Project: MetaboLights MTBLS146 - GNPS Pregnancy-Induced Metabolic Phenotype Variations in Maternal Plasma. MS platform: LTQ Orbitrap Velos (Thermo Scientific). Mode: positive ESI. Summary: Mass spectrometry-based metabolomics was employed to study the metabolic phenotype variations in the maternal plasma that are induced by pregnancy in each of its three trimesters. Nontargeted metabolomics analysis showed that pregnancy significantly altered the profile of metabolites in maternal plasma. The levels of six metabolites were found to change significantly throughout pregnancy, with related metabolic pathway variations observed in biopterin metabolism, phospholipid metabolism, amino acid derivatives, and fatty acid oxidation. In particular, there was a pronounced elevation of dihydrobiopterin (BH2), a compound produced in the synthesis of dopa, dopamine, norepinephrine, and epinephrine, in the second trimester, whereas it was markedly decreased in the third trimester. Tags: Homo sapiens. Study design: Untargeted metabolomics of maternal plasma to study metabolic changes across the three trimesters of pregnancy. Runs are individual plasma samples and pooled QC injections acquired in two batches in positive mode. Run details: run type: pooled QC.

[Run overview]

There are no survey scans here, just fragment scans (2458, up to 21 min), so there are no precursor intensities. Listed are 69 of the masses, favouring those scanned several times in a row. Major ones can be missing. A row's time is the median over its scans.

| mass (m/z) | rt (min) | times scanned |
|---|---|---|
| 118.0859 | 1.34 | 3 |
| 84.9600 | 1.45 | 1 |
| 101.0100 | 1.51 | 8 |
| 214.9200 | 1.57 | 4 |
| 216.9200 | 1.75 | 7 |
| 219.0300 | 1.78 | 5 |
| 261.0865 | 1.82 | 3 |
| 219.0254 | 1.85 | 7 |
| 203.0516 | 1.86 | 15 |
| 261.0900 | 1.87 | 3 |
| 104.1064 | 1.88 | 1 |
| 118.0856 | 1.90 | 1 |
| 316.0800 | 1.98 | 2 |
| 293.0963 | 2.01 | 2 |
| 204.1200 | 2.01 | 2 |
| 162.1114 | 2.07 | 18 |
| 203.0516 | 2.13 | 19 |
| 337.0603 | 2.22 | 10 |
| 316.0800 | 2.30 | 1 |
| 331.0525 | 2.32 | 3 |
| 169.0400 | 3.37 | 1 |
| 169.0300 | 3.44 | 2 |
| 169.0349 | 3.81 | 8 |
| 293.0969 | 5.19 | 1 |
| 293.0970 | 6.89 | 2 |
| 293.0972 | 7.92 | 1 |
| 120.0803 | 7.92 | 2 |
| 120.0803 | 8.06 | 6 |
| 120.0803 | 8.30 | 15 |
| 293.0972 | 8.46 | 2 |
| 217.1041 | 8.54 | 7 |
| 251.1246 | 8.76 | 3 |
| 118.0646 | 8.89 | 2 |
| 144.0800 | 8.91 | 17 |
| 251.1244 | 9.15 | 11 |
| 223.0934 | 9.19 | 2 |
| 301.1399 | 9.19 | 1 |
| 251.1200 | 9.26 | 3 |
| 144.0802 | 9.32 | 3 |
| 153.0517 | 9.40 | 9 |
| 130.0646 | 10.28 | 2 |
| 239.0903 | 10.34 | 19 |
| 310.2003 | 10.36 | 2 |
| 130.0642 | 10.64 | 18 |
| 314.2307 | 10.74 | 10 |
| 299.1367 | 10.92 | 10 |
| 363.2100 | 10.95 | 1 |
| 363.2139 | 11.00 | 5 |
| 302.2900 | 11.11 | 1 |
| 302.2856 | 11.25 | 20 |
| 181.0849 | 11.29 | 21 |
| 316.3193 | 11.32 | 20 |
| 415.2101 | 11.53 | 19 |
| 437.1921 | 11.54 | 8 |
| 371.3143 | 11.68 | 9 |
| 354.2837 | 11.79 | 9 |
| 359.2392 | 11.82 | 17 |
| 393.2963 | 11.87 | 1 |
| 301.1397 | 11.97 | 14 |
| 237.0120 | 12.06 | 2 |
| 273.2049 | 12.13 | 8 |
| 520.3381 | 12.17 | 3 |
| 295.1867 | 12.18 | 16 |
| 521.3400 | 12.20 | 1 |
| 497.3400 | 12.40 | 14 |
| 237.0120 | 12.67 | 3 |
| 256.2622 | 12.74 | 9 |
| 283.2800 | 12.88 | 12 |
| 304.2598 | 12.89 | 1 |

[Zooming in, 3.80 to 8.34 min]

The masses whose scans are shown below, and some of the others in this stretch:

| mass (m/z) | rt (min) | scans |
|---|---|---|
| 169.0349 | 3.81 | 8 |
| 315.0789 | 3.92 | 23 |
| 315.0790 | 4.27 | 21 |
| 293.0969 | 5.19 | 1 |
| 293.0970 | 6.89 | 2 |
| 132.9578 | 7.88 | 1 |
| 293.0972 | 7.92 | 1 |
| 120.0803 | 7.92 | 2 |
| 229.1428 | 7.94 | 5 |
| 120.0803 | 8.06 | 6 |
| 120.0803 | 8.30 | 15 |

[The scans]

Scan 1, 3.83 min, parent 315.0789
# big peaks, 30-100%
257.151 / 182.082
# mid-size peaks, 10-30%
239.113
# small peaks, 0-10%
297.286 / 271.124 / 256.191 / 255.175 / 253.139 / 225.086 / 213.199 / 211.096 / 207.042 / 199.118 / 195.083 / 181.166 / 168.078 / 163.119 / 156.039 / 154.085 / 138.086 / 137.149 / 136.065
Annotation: Best ion formula, uncertain: C10H16N2NaO8+. A better scan would help confirm this. Much of the strong signal is not assigned to this ion.

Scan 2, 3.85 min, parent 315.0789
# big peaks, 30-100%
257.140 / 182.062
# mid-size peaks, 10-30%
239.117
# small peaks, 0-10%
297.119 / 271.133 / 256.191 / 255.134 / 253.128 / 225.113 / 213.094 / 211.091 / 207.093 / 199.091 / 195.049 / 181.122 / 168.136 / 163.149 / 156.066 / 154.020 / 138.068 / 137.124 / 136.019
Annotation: Best ion formula, uncertain: C10H16N2NaO8+. A better scan would help confirm this. Much of the strong signal is not assigned to this ion.

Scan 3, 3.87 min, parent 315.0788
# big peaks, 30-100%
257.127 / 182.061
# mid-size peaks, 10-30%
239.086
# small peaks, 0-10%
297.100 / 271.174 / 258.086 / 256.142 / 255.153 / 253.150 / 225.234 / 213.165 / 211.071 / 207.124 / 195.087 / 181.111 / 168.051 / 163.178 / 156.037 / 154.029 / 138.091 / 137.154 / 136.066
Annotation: Best ion formula, uncertain: C10H16N2NaO8+. A better scan would help confirm this. Much of the strong signal is not assigned to this ion.

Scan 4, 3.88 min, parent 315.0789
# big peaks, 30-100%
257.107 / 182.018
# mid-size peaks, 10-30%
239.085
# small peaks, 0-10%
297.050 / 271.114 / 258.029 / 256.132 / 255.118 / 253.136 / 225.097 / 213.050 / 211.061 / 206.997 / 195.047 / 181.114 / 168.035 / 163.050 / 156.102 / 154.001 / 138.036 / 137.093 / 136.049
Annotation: The ion is C10H16N2NaO8+. A better scan would help confirm this. Much of the strong signal is not assigned to this ion.

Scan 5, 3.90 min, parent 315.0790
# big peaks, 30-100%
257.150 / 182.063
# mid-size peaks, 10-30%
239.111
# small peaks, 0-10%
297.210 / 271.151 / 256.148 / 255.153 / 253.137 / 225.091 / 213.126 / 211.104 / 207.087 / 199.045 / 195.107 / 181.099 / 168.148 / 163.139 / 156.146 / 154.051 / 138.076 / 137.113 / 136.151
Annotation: The ion is C10H16N2NaO8+. A better scan would help confirm this. Much of the strong signal is not assigned to this ion.

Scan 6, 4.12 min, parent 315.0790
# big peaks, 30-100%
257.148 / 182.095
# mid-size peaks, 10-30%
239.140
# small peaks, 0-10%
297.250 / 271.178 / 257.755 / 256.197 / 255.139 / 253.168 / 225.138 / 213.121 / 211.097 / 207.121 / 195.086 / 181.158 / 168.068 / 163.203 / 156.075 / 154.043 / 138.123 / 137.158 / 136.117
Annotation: Best ion formula, uncertain: C10H16N2NaO8+. A better scan would help confirm this. Much of the strong signal is not assigned to this ion.

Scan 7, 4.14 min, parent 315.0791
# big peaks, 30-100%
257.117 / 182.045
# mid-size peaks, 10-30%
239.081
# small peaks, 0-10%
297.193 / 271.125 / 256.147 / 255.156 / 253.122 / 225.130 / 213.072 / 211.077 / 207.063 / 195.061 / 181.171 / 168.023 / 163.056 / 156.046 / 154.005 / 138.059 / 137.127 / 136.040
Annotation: Best ion formula, uncertain: C10H16N2NaO8+. A better scan would help confirm this. Much of the strong signal is not assigned to this ion.

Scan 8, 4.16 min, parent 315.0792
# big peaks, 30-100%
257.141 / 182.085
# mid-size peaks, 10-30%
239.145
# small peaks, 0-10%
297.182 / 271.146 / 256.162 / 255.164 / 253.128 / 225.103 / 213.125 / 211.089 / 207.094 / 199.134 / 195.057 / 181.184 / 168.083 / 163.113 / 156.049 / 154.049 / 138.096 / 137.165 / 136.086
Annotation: The ion is C10H16N2NaO8+. A better scan would help confirm this. Much of the strong signal is not assigned to this ion.

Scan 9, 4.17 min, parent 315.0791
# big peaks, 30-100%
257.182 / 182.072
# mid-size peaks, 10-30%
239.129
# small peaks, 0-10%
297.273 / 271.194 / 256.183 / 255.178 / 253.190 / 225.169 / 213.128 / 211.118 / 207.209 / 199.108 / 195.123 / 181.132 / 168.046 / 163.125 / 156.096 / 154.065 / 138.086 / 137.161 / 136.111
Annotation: Best ion formula, uncertain: C10H16N2NaO8+. A better scan would help confirm this. Much of the strong signal is not assigned to this ion.

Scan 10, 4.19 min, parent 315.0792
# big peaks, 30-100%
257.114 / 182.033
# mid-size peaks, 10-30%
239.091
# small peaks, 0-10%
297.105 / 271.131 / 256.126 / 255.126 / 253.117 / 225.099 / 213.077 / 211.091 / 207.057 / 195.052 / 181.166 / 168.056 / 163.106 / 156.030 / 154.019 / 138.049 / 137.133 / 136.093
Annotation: The ion is C10H16N2NaO8+. A better scan would help confirm this. Much of the strong signal is not assigned to this ion.

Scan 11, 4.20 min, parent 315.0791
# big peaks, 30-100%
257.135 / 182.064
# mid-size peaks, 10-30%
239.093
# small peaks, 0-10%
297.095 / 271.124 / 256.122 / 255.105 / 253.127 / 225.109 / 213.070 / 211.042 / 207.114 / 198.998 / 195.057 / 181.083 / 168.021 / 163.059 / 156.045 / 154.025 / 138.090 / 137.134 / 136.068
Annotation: Best ion formula, uncertain: C10H16N2NaO8+. A better scan would help confirm this. Much of the strong signal is not assigned to this ion.

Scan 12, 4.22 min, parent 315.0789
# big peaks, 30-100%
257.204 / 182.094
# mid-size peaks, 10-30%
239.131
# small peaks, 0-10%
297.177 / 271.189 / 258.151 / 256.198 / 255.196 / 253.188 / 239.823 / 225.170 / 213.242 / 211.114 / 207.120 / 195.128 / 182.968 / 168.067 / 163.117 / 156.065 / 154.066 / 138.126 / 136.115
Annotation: Best ion formula, uncertain: C10H16N2NaO8+. A better scan would help confirm this. Much of the strong signal is not assigned to this ion.

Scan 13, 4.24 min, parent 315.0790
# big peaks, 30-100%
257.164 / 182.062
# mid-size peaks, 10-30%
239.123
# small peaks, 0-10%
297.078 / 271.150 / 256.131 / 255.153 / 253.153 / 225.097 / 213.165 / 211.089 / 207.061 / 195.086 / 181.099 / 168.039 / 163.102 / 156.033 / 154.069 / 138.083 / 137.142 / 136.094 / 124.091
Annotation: The ion is C10H16N2NaO8+. A better scan would help confirm this. Much of the strong signal is not assigned to this ion.

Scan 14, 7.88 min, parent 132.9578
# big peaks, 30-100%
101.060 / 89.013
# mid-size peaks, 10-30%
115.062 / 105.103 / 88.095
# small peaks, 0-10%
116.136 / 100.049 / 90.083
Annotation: Likely inorganic or metal-containing ion. A better scan would help confirm this. Confidence 0.77.

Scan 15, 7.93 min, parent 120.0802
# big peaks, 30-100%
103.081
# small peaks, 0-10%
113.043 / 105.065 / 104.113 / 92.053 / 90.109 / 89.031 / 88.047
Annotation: Best ion formula, uncertain: C8H10N+. A better scan would help confirm this. Much of the strong signal is not assigned to this ion.

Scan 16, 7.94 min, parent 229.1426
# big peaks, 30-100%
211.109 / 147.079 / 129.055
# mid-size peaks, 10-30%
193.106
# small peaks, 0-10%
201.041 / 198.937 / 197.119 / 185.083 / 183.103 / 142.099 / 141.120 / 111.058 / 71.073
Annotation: Best ion formula, uncertain: C12H21O4+. A better scan would help confirm this. Much of the strong signal is not assigned to this ion.

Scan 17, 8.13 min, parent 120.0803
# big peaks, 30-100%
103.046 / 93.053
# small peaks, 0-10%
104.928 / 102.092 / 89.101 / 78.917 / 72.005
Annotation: Best ion formula, uncertain: C8H10N+. A better scan would help confirm this. Much of the strong signal is not assigned to this ion.

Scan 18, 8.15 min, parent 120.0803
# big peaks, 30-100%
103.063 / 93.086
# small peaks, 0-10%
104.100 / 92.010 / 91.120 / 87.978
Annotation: Best ion formula, uncertain: C8H10N+. A better scan would help confirm this. Much of the strong signal is not assigned to this ion.

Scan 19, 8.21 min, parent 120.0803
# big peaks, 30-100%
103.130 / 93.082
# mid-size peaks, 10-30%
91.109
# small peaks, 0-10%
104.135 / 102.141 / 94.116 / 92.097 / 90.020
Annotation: Best ion formula, uncertain: C8H10N+. A better scan would help confirm this. Much of the strong signal is not assigned to this ion.

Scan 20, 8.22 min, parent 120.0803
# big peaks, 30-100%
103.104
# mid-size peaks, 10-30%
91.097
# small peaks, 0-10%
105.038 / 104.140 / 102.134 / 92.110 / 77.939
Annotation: Best ion formula, uncertain: C8H10N+. A better scan would help confirm this. Much of the strong signal is not assigned to this ion.

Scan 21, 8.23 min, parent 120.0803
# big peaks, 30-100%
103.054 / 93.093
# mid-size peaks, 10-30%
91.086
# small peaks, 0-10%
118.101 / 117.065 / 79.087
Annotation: Losses from the precursor: NH3 to 103.054. Best ion formula, uncertain: C8H10N+. A better scan would help confirm this. Much of the strong signal is not assigned to this ion.

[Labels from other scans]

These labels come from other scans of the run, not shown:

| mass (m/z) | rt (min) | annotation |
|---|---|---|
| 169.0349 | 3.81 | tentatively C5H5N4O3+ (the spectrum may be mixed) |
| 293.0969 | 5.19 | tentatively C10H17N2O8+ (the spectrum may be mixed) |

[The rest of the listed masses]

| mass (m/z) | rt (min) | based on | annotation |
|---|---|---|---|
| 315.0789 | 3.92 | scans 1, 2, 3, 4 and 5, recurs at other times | tentatively C10H16N2NaO8+ (the spectrum may be mixed) (perhaps background, or a peak's tail) |
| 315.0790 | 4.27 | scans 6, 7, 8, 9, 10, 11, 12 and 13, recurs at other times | tentatively C10H16N2NaO8+ (the spectrum may be mixed) (perhaps background, or a peak's tail) |
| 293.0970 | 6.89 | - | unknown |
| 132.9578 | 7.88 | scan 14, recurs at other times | probably an inorganic or metal-containing ion (perhaps background, or a peak's tail) |
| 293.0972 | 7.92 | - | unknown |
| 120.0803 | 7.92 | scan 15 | tentatively C8H10N+ (the spectrum may be mixed) |
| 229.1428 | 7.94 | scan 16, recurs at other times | tentatively C12H21O4+ (the spectrum may be mixed) (perhaps background, or a peak's tail) |
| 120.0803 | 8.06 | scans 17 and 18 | tentatively C8H10N+ (the spectrum may be mixed) |
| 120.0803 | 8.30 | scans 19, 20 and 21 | tentatively C8H10N+ (the spectrum may be mixed) |